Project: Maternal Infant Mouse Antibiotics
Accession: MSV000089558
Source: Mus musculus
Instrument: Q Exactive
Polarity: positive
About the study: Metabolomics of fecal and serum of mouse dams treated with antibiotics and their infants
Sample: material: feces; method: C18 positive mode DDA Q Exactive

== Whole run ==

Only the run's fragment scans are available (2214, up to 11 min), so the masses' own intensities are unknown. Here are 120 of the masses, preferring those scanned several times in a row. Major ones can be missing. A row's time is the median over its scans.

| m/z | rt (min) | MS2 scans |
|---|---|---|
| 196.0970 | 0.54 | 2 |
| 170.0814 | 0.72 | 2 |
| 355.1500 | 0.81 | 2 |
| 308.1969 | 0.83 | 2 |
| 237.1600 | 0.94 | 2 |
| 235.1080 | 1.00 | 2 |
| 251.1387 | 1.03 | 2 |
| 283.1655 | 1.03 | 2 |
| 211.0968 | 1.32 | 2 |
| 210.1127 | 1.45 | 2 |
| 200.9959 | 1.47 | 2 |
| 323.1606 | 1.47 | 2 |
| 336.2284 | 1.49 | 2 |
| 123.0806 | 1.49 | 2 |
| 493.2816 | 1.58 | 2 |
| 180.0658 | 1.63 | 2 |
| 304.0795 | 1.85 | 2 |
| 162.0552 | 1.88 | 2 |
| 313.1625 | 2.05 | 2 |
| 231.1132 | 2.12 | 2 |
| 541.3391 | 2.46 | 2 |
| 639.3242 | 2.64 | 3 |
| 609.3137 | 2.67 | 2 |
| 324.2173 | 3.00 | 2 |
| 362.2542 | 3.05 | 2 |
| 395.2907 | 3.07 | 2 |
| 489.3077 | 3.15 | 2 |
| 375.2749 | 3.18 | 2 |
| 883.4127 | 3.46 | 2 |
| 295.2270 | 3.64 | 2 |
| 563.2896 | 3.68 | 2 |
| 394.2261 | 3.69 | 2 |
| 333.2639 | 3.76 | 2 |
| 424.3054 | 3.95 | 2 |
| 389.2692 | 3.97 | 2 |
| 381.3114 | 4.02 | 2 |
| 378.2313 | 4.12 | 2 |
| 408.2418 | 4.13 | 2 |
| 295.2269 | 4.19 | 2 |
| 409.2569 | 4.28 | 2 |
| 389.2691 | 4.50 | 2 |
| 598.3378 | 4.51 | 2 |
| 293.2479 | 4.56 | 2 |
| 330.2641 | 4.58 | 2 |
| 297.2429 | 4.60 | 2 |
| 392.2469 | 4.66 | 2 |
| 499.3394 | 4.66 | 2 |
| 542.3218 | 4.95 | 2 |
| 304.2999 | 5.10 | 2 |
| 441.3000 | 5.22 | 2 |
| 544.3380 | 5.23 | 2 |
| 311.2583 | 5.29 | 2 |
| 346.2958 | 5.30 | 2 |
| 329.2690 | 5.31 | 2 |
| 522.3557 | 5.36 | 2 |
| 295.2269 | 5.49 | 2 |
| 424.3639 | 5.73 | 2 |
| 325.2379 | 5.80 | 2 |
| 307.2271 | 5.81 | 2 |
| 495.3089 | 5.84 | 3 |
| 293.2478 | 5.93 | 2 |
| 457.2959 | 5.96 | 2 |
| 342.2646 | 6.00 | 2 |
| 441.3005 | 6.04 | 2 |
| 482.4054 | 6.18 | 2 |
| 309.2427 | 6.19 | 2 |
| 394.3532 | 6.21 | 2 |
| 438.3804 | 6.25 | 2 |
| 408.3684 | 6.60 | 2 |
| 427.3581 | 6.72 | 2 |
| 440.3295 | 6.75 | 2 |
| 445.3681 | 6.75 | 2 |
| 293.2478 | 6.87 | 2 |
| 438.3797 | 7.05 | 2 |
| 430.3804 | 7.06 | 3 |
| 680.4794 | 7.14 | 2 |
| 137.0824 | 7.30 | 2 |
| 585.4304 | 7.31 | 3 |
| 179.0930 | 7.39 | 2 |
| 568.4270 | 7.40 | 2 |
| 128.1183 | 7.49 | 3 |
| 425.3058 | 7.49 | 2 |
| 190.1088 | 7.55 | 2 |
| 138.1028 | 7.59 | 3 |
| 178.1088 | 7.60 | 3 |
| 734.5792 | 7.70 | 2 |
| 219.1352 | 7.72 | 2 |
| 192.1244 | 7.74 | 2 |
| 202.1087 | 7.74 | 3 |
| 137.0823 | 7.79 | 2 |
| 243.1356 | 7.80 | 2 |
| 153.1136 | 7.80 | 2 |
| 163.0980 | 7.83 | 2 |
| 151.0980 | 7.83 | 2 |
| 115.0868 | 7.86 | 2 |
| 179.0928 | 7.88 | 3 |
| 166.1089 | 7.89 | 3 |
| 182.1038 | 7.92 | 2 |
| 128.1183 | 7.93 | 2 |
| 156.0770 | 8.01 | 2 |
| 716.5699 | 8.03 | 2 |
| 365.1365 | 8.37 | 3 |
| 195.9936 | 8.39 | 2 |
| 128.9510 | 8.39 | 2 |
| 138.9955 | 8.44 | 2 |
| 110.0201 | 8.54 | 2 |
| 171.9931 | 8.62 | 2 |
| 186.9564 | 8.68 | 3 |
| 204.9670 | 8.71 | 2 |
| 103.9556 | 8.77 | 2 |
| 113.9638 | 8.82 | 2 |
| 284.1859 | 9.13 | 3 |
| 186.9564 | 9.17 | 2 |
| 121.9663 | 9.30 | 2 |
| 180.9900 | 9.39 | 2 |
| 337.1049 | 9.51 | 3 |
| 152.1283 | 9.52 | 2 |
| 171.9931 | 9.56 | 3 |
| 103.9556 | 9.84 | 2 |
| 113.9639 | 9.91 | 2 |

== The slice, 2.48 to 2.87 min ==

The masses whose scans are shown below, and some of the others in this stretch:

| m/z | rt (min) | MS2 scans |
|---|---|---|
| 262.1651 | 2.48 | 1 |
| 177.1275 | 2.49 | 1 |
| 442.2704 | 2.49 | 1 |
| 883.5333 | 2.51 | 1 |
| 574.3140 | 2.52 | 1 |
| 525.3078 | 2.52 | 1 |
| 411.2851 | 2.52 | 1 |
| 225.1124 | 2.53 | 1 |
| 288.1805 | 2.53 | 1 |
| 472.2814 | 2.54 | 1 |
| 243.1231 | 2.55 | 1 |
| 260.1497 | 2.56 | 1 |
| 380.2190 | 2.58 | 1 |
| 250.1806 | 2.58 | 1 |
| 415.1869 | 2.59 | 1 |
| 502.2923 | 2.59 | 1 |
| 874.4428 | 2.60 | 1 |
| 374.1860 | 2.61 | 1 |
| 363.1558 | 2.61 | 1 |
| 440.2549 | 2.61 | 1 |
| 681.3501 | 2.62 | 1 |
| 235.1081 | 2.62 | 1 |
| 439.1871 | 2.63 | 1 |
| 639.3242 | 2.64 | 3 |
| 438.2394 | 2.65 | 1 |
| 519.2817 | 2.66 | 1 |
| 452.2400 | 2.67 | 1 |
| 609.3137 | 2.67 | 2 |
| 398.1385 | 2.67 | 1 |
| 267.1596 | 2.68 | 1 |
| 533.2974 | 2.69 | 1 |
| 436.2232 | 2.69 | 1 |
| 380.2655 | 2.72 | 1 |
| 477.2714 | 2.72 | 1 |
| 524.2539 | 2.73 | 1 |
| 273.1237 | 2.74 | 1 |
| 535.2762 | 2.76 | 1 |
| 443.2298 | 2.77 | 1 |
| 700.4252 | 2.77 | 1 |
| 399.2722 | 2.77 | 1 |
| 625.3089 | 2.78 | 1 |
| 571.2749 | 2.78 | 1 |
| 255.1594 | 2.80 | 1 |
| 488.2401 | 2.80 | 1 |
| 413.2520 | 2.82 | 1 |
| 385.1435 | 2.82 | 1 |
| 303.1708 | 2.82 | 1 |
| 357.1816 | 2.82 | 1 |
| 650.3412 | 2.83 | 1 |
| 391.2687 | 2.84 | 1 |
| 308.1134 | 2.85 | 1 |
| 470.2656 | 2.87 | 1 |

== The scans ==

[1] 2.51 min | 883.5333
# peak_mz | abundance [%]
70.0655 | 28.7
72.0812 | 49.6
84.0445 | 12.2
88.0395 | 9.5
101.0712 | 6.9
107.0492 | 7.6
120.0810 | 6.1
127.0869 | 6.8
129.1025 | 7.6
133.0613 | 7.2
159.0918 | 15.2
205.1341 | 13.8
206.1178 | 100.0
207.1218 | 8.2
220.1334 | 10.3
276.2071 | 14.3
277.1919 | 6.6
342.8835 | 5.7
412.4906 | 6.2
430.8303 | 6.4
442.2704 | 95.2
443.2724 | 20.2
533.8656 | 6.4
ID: The ion is C50H71N6O8+. Confidence 0.91.
Peak assignments: 70.0655: C4H8N+; 72.0812: C4H10N+; 84.0445: C4H6NO+; 88.0395: C3H6NO2+; 101.0712: C4H9N2O+; 107.0492: C7H7O+; 120.0810: C8H10N+; 127.0869: C6H11N2O+; 129.1025: C6H13N2O+; 133.0613: C4H9N2O3+; 159.0918: C10H11N2+; 205.1341: C12H17N2O+; 206.1178: C12H16NO2+; 220.1334: C13H18NO2+; 276.2071: C16H26N3O+; 277.1919: C16H25N2O2+; 442.2704: C25H36N3O4+

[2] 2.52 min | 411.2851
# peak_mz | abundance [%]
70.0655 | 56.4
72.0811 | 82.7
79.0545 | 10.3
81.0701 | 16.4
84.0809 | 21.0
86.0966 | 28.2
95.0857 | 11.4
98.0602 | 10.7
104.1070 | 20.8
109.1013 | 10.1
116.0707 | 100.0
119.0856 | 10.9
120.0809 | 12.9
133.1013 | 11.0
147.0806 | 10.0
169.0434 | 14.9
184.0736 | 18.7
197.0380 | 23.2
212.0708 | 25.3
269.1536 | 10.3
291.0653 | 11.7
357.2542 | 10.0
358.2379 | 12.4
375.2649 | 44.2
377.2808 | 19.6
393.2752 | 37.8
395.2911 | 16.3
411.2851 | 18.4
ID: Ion C22H39N2O5+, likely [M+H]+ of C22H38N2O5; structure open. Confidence 0.79.
Peak assignments: 70.0655: C4H8N+; 72.0811: C4H10N+; 79.0545: C6H7+; 81.0701: C6H9+; 84.0809: C5H10N+; 86.0966: C5H12N+; 95.0857: C7H11+; 98.0602: C5H8NO+; 104.1070: C5H14NO+; 109.1013: C8H13+; 116.0707: C5H10NO2+; 119.0856: C9H11+; 120.0809: C8H10N+; 133.1013: C10H13+; 147.0806: C10H11O+; 212.0708: C13H10NO2+; 357.2542: C22H33N2O2+; 358.2379: C22H32NO3+; 375.2649: C22H35N2O3+; 393.2752: C22H37N2O4+; 411.2851: precursor

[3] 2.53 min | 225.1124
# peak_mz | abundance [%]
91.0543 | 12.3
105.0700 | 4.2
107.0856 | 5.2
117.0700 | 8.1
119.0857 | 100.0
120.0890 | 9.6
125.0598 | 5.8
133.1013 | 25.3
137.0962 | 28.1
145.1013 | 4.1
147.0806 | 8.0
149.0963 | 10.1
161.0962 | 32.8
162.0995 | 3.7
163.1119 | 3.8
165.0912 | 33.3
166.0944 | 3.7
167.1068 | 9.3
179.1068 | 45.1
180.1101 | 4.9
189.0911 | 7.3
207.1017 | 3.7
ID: The ion is C12H17O4+. Confidence 1.00.
Peak assignments: 91.0543: C7H7+; 105.0700: C8H9+; 107.0856: C8H11+; 117.0700: C9H9+; 119.0857: C9H11+; 125.0598: C7H9O2+; 133.1013: C10H13+; 137.0962: C9H13O+; 145.1013: C11H13+; 147.0806: C10H11O+; 149.0963: C10H13O+; 161.0962: C11H13O+; 165.0912: C10H13O2+; 167.1068: C10H15O2+; 179.1068: C11H15O2+; 189.0911: C12H13O2+

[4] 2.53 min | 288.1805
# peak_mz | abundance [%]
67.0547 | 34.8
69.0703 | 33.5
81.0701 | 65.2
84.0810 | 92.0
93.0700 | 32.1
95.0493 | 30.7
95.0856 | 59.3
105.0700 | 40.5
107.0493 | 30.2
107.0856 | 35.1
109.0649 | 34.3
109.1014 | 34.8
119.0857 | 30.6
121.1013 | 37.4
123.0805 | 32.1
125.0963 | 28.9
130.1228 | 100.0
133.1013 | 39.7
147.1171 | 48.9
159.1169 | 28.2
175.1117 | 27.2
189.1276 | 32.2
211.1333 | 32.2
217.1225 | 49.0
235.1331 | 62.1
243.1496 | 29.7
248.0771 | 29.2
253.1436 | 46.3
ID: The ion is C14H26NO5+. Confidence 1.00.
Peak assignments: 67.0547: C5H7+; 69.0703: C5H9+; 81.0701: C6H9+; 93.0700: C7H9+; 95.0493: C6H7O+; 95.0856: C7H11+; 105.0700: C8H9+; 107.0493: C7H7O+; 107.0856: C8H11+; 109.0649: C7H9O+; 109.1014: C8H13+; 119.0857: C9H11+; 123.0805: C8H11O+; 125.0963: C8H13O+; 133.1013: C10H13+; 147.1171: C11H15+; 159.1169: C12H15+; 175.1117: C12H15O+; 189.1276: C13H17O+; 211.1333: C12H19O3+; 217.1225: C14H17O2+; 235.1331: C14H19O3+; 253.1436: C14H21O4+

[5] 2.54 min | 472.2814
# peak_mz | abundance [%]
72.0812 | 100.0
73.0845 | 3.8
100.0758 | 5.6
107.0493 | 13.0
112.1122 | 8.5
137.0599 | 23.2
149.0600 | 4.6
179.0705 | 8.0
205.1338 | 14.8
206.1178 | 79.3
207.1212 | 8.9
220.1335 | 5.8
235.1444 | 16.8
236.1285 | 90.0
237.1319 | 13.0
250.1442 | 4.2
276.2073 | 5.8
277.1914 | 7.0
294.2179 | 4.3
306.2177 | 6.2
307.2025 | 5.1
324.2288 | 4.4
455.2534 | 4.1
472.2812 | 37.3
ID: Ion C26H38N3O5+, likely [M+H]+ of C26H37N3O5; structure open. Confidence 0.94. Likely class: Phenols.
Peak assignments: 72.0812: C4H10N+; 100.0758: C5H10NO+; 107.0493: C7H7O+; 112.1122: C7H14N+; 137.0599: C8H9O2+; 149.0600: C9H9O2+; 179.0705: C10H11O3+; 205.1338: C12H17N2O+; 206.1178: C12H16NO2+; 220.1335: C13H18NO2+; 235.1444: C13H19N2O2+; 236.1285: C13H18NO3+; 250.1442: C14H20NO3+; 276.2073: C16H26N3O+; 277.1914: C16H25N2O2+; 294.2179: C16H28N3O2+; 306.2177: C17H28N3O2+; 307.2025: C17H27N2O3+; 324.2288: C17H30N3O3+; 455.2534: C26H35N2O5+; 472.2812: precursor
Possible structures for C26H37N3O5 [M+H]+ (probability): COc1cc(CCC(=O)NCCCN(CCCCN)C(=O)CCc2ccc(O)cc2)ccc1O (in silico): 0.12; COc1cc(CCC(=O)N(CCCCN)CCCNC(=O)CCc2ccc(O)cc2)ccc1O (in silico): 0.05; something else: 0.83

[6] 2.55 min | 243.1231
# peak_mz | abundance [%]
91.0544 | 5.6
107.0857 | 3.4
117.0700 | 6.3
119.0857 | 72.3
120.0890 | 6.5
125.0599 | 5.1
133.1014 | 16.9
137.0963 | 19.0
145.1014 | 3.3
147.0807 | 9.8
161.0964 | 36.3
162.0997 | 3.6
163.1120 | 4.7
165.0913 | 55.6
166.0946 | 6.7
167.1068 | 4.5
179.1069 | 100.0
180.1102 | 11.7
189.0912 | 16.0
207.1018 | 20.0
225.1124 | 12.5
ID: The ion is C12H19O5+. Confidence 1.00.
Peak assignments: 91.0544: C7H7+; 117.0700: C9H9+; 119.0857: C9H11+; 125.0599: C7H9O2+; 133.1014: C10H13+; 137.0963: C9H13O+; 147.0807: C10H11O+; 161.0964: C11H13O+; 163.1120: C11H15O+; 165.0913: C10H13O2+; 167.1068: C10H15O2+; 179.1069: C11H15O2+; 189.0912: C12H13O2+; 207.1018: C12H15O3+; 225.1124: C12H17O4+

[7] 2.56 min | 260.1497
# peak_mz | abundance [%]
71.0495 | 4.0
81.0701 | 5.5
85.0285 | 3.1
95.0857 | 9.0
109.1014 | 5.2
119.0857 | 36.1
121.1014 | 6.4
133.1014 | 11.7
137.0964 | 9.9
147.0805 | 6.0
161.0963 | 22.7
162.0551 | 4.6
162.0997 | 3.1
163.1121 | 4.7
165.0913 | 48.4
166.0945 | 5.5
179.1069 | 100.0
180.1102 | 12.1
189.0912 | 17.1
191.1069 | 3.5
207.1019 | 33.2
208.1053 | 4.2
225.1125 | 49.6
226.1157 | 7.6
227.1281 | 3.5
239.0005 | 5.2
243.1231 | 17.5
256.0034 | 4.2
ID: The ion is C12H22NO5+. Confidence 1.00.
Peak assignments: 71.0495: C4H7O+; 81.0701: C6H9+; 95.0857: C7H11+; 109.1014: C8H13+; 119.0857: C9H11+; 133.1014: C10H13+; 137.0964: C9H13O+; 147.0805: C10H11O+; 161.0963: C11H13O+; 162.0551: C9H8NO2+; 163.1121: C11H15O+; 165.0913: C10H13O2+; 179.1069: C11H15O2+; 189.0912: C12H13O2+; 207.1019: C12H15O3+; 225.1125: C12H17O4+; 243.1231: C12H19O5+

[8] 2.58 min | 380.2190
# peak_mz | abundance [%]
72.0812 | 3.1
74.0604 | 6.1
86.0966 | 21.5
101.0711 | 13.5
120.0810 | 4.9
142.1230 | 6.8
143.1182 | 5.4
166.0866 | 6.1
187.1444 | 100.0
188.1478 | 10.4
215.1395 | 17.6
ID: Ion C19H30N3O5+, likely [M+H]+ of C19H29N3O5; structure open. Confidence 1.00. Likely class: Polypeptides.
Peak assignments: 74.0604: C3H8NO+; 86.0966: C5H12N+; 101.0711: C4H9N2O+; 120.0810: C8H10N+; 142.1230: C8H16NO+; 143.1182: C7H15N2O+; 166.0866: C9H12NO2+; 187.1444: C9H19N2O2+; 215.1395: C10H19N2O3+
Possible structures for C19H29N3O5 [M+H]+ (probability): Thr-Ile-Phe, CCC(C)C(NC(=O)C(N)C(C)O)C(=O)NC(Cc1ccccc1)C(=O)O: 0.44; Thr-Leu-Phe, CC(C)CC(NC(=O)C(N)C(C)O)C(=O)NC(Cc1ccccc1)C(=O)O: 0.07; something else: 0.49

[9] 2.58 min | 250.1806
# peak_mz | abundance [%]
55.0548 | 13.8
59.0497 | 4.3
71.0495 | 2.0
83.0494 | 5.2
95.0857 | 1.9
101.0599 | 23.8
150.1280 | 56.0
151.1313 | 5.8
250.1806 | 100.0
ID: The ion is C15H24NO2+. Confidence 1.00.
Peak assignments: 55.0548: C4H7+; 59.0497: C3H7O+; 83.0494: C5H7O+; 101.0599: C5H9O2+; 150.1280: C10H16N+; 250.1806: precursor

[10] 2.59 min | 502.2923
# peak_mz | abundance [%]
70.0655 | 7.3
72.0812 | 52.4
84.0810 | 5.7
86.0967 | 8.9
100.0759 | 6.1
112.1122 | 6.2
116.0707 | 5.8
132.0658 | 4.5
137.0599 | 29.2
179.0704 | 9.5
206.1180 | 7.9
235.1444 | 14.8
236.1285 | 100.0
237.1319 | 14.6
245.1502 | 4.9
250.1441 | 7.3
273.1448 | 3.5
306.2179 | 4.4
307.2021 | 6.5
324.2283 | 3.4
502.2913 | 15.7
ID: Ion C27H40N3O6+, likely [M+H]+ of C27H39N3O6; structure open. Confidence 0.98. Likely class: Phenols.
Peak assignments: 70.0655: C4H8N+; 72.0812: C4H10N+; 84.0810: C5H10N+; 86.0967: C5H12N+; 100.0759: C5H10NO+; 112.1122: C7H14N+; 116.0707: C5H10NO2+; 132.0658: C5H10NO3+; 137.0599: C8H9O2+; 179.0704: C10H11O3+; 206.1180: C12H16NO2+; 235.1444: C13H19N2O2+; 236.1285: C13H18NO3+; 245.1502: C11H21N2O4+; 250.1441: C14H20NO3+; 306.2179: C17H28N3O2+; 307.2021: C17H27N2O3+; 502.2913: precursor
Possible structures for C27H39N3O6 [M+H]+ (probability): COc1cc(CCC(=O)NCCCCNCCCNC(=O)CCc2ccc(O)c(OC)c2)ccc1O (in silico): 0.06; COc1cc(CCC(=O)NCCCN(CCCCN)C(=O)CCc2ccc(O)c(OC)c2)ccc1O (in silico): 0.05; something else: 0.89

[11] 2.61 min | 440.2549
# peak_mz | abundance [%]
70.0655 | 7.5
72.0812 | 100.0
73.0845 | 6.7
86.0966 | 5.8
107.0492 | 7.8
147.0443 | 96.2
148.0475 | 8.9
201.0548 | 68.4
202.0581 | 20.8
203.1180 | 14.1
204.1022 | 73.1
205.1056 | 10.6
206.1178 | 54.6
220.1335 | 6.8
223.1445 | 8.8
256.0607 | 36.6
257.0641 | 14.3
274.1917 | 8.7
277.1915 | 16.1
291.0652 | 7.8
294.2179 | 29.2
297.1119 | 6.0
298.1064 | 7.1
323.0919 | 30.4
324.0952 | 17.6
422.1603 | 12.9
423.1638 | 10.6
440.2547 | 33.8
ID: Ion C25H34N3O4+, likely [M+H]+ of C25H33N3O4; structure open. Confidence 0.95.
Peak assignments: 70.0655: C4H8N+; 72.0812: C4H10N+; 86.0966: C5H12N+; 107.0492: C7H7O+; 147.0443: C9H7O2+; 201.0548: C12H9O3+; 203.1180: C12H15N2O+; 204.1022: C12H14NO2+; 206.1178: C12H16NO2+; 220.1335: C13H18NO2+; 223.1445: C12H19N2O2+; 256.0607: C14H10NO4+; 274.1917: C16H24N3O+; 277.1915: C16H25N2O2+; 294.2179: C16H28N3O2+; 297.1119: C18H17O4+; 440.2547: precursor
Possible structures for C25H33N3O4 [M+H]+ (probability): O=C(C=Cc1ccc(O)cc1)NCCCNCCCCNC(=O)CCc1ccc(O)cc1 (in silico): 0.09; NCCCCN(CCCNC(=O)C=Cc1ccc(O)cc1)C(=O)CCc1ccc(O)cc1 (in silico): 0.03; something else: 0.88

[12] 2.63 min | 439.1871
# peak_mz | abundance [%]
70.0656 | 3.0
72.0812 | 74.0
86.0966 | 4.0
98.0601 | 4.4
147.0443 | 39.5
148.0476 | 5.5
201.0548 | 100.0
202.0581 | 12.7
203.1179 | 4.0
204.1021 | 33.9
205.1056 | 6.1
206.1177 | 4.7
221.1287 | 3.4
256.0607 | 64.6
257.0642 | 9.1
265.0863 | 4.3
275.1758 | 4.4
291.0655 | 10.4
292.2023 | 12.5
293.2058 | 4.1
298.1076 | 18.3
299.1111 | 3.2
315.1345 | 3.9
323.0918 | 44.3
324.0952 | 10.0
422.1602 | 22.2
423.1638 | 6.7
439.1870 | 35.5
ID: Ion formula probably C24H27N2O6+. Confidence 0.88.
Peak assignments: 72.0812: C4H10N+; 98.0601: C5H8NO+; 147.0443: C9H7O2+; 201.0548: C12H9O3+; 204.1021: C12H14NO2+; 206.1177: C12H16NO2+; 256.0607: C14H10NO4+; 265.0863: C17H13O3+; 275.1758: C16H23N2O2+; 291.0655: C18H11O4+; 298.1076: C17H16NO4+; 323.0918: C19H15O5+; 422.1602: C24H24NO6+; 439.1870: precursor

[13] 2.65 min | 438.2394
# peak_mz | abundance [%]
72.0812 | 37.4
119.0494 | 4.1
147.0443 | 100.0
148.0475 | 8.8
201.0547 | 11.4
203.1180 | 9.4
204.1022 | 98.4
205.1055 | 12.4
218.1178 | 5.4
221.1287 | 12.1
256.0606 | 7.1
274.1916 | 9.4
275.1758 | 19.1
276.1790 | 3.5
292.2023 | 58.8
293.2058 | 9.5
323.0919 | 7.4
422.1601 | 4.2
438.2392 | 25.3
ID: C25H31N3O4, [M+H]+: Dicoumaroyl Spermidine or an isomer (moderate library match). O=C(C=Cc1ccc(O)cc1)NCCCCNCCCNC(=O)C=Cc1ccc(O)cc1. Compound class: Benzenoids / Benzene and substituted derivatives.
Peak assignments: 72.0812: C4H10N+; 119.0494: C8H7O+; 147.0443: C9H7O2+; 203.1180: C12H15N2O+; 204.1022: C12H14NO2+; 221.1287: C12H17N2O2+; 274.1916: C16H24N3O+; 275.1758: C16H23N2O2+; 292.2023: C16H26N3O2+; 438.2392: precursor

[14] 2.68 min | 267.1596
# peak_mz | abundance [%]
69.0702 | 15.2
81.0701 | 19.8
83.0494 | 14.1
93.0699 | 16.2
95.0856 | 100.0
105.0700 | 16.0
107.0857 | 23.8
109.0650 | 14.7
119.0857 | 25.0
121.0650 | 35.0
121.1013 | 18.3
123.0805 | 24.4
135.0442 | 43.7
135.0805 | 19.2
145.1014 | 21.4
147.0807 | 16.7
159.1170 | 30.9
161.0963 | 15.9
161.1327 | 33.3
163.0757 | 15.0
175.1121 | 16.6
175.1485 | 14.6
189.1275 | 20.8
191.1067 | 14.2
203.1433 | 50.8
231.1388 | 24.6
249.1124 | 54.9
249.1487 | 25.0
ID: The ion is C15H23O4+. Confidence 1.00.
Peak assignments: 69.0702: C5H9+; 81.0701: C6H9+; 83.0494: C5H7O+; 93.0699: C7H9+; 95.0856: C7H11+; 105.0700: C8H9+; 107.0857: C8H11+; 109.0650: C7H9O+; 119.0857: C9H11+; 121.0650: C8H9O+; 123.0805: C8H11O+; 135.0442: C8H7O2+; 135.0805: C9H11O+; 145.1014: C11H13+; 147.0807: C10H11O+; 159.1170: C12H15+; 161.0963: C11H13O+; 161.1327: C12H17+; 163.0757: C10H11O2+; 175.1121: C12H15O+; 175.1485: C13H19+; 189.1275: C13H17O+; 191.1067: C12H15O2+; 203.1433: C14H19O+; 231.1388: C15H19O2+; 249.1487: C15H21O3+

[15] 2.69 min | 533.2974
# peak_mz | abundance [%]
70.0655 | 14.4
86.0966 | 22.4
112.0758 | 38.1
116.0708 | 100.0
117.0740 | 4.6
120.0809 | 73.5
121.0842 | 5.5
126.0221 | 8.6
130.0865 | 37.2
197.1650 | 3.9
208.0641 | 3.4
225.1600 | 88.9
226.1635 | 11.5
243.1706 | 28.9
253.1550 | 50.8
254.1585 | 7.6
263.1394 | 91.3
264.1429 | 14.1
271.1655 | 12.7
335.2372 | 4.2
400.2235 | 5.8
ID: Ion C27H41N4O7+, likely [M+H]+ of C27H40N4O7; structure open. Confidence 0.95.
Peak assignments: 70.0655: C4H8N+; 86.0966: C5H12N+; 112.0758: C6H10NO+; 116.0708: C5H10NO2+; 120.0809: C8H10N+; 130.0865: C6H12NO2+; 225.1600: C12H21N2O2+; 243.1706: C12H23N2O3+; 253.1550: C13H21N2O3+; 263.1394: C14H19N2O3+; 271.1655: C13H23N2O4+; 335.2372: C24H31O+; 400.2235: C22H30N3O4+

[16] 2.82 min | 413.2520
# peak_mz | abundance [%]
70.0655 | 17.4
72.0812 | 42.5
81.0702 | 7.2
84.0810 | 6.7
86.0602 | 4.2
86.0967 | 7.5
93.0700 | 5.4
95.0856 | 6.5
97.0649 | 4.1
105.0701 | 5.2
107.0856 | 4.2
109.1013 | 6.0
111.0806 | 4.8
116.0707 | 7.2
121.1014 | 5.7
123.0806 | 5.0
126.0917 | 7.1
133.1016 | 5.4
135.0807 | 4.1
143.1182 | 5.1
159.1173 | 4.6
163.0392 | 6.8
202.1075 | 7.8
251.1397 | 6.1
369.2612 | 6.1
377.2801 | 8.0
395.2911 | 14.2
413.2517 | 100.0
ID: Losses from the precursor: CO2 to 369.2612. By mass alone: 159.1173 C12H15+, 143.1182 C7H15N2O+, 135.0807 C9H11O+, 133.1016 C10H13+, 126.0917 C7H12NO+, 123.0806 C8H11O+, 116.0707 C5H10NO2+, 111.0806 C7H11O+, 109.1013 C8H13+, 107.0856 C8H11+, 105.0701 C8H9+, 97.0649 C6H9O+, 95.0856 C7H11+, 93.0700 C7H9+, 86.0967 C5H12N+, 86.0602 C4H8NO+, 84.0810 C5H10N+, 81.0702 C6H9+, 72.0812 C4H10N+, 70.0655 C4H8N+. Often a marker: 86.0967 (leucine or isoleucine immonium), 84.0810 (lysine or pipecolate immonium), 70.0655 (proline immonium); isomers are possible.

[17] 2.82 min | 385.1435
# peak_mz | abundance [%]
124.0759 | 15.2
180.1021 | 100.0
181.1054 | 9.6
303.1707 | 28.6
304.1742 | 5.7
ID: By mass alone: 124.0759 C7H10NO+. Candidate ion formulas, none certain: C17H25N2O6S+, score 0.15.

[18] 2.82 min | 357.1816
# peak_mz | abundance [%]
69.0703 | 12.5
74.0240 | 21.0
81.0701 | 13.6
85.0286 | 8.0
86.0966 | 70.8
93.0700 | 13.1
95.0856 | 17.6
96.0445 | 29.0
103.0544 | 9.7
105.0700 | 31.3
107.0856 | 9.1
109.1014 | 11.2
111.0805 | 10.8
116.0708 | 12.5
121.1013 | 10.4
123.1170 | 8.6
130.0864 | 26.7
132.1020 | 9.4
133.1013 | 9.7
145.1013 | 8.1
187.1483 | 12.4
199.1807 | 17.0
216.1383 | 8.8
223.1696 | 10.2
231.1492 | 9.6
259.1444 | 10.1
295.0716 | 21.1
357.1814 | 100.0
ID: By mass alone: 145.1013 C11H13+, 133.1013 C10H13+, 132.1020 C6H14NO2+, 130.0864 C6H12NO2+, 123.1170 C9H15+, 116.0708 C5H10NO2+, 111.0805 C7H11O+, 109.1014 C8H13+, 107.0856 C8H11+, 105.0700 C8H9+, 103.0544 C8H7+, 96.0445 C5H6NO+, 95.0856 C7H11+, 93.0700 C7H9+, 86.0966 C5H12N+, 85.0286 C4H5O2+, 81.0701 C6H9+, 74.0240 C2H4NO2+, 69.0703 C5H9+. Often a marker: 86.0966 (leucine or isoleucine immonium); isomers are possible. Candidate ion formulas, none certain: C20H25N2O4+, score 0.44.

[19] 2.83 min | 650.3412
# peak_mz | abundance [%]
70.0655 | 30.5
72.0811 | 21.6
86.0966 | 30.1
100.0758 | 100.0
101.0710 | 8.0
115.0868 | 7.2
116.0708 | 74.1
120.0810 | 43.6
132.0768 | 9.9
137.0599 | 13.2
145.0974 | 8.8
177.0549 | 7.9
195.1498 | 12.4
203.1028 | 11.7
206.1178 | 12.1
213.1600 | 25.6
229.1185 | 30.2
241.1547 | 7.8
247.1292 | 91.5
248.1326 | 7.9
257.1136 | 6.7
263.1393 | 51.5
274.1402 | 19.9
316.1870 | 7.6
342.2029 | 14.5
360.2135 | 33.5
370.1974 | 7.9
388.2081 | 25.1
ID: Ion C31H48N5O10+, likely [M+H]+ of C31H47N5O10; structure open. Confidence 0.73.
Peak assignments: 70.0655: C4H8N+; 72.0811: C4H10N+; 86.0966: C5H12N+; 100.0758: C5H10NO+; 101.0710: C4H9N2O+; 115.0868: C5H11N2O+; 116.0708: C5H10NO2+; 120.0810: C8H10N+; 132.0768: C4H10N3O2+; 137.0599: C8H9O2+; 145.0974: C6H13N2O2+; 177.0549: C10H9O3+; 195.1498: C11H19N2O+; 203.1028: C8H15N2O4+; 206.1178: C12H16NO2+; 213.1600: C11H21N2O2+; 229.1185: C10H17N2O4+; 241.1547: C12H21N2O3+; 247.1292: C10H19N2O5+; 257.1136: C11H17N2O5+; 263.1393: C14H19N2O3+; 274.1402: C11H20N3O5+; 316.1870: C14H26N3O5+; 342.2029: C16H28N3O5+; 360.2135: C16H30N3O6+; 370.1974: C17H28N3O6+; 388.2081: C17H30N3O7+

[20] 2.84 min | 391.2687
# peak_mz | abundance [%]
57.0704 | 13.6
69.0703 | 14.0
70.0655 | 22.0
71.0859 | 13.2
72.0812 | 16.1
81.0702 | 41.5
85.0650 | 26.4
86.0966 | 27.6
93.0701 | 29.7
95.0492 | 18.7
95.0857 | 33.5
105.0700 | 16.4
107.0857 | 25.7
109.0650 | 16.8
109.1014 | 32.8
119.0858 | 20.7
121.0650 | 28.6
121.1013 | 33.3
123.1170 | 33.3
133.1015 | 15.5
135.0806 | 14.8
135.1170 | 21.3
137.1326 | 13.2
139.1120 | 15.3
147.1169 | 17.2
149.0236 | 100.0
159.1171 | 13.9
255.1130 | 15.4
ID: By mass alone: 159.1171 C12H15+, 147.1169 C11H15+, 139.1120 C9H15O+, 137.1326 C10H17+, 135.1170 C10H15+, 135.0806 C9H11O+, 133.1015 C10H13+, 123.1170 C9H15+, 121.0650 C8H9O+, 119.0858 C9H11+, 109.1014 C8H13+, 109.0650 C7H9O+, 107.0857 C8H11+, 105.0700 C8H9+, 95.0857 C7H11+, 95.0492 C6H7O+, 93.0701 C7H9+, 86.0966 C5H12N+, 85.0650 C5H9O+, 81.0702 C6H9+, 72.0812 C4H10N+, 71.0859 C5H11+, 70.0655 C4H8N+, 69.0703 C5H9+, 57.0704 C4H9+. Often a marker: 86.0966 (leucine or isoleucine immonium), 70.0655 (proline immonium); isomers are possible.

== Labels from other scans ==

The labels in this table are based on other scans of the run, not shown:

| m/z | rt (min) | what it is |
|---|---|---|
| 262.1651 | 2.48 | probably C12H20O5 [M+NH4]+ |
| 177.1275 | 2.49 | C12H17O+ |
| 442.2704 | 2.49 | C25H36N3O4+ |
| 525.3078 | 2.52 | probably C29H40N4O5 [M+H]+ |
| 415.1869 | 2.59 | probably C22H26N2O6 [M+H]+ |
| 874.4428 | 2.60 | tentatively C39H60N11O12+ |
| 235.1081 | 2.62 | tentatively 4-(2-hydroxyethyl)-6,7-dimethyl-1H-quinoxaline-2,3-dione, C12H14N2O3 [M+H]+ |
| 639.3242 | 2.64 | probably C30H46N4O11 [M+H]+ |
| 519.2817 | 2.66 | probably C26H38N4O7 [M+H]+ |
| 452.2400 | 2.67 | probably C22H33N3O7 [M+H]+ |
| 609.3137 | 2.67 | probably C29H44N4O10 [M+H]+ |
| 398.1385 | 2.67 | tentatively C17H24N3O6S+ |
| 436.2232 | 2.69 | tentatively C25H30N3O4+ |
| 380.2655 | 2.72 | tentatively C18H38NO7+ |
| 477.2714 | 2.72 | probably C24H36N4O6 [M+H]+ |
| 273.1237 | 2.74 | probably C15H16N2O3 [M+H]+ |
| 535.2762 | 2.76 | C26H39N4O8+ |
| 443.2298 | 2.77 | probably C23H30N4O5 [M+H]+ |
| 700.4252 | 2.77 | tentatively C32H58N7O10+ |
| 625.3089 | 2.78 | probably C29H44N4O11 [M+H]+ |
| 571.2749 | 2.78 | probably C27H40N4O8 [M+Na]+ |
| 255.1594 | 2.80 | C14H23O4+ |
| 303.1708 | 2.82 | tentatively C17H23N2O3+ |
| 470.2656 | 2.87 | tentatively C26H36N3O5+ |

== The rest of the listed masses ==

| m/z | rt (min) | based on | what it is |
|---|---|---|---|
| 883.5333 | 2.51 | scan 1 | C50H71N6O8+ |
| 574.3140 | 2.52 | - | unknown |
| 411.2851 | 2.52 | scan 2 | probably C22H38N2O5 [M+H]+ |
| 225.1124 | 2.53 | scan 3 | C12H17O4+ |
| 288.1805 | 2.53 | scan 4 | C14H26NO5+ |
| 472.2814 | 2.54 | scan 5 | probably C26H37N3O5 [M+H]+ |
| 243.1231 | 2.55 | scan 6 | C12H19O5+ |
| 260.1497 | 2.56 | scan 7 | C12H22NO5+ |
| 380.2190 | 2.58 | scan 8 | probably C19H29N3O5 [M+H]+ |
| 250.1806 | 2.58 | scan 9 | C15H24NO2+ |
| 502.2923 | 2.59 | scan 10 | probably C27H39N3O6 [M+H]+ |
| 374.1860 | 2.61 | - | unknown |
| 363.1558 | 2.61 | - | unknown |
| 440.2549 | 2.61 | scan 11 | probably C25H33N3O4 [M+H]+ |
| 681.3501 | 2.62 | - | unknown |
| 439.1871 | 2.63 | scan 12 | tentatively C24H27N2O6+ |
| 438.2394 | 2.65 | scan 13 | tentatively Dicoumaroyl Spermidine or an isomer, C25H31N3O4 [M+H]+ |
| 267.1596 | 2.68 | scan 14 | C15H23O4+ |
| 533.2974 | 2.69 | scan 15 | probably C27H40N4O7 [M+H]+ |
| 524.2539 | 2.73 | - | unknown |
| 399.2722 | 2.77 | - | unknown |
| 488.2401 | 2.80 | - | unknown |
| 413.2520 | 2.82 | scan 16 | unknown |
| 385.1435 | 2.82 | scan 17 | unknown |
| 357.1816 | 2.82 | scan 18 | unknown |
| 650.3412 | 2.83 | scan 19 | probably C31H47N5O10 [M+H]+ |
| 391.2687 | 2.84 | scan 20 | unknown |
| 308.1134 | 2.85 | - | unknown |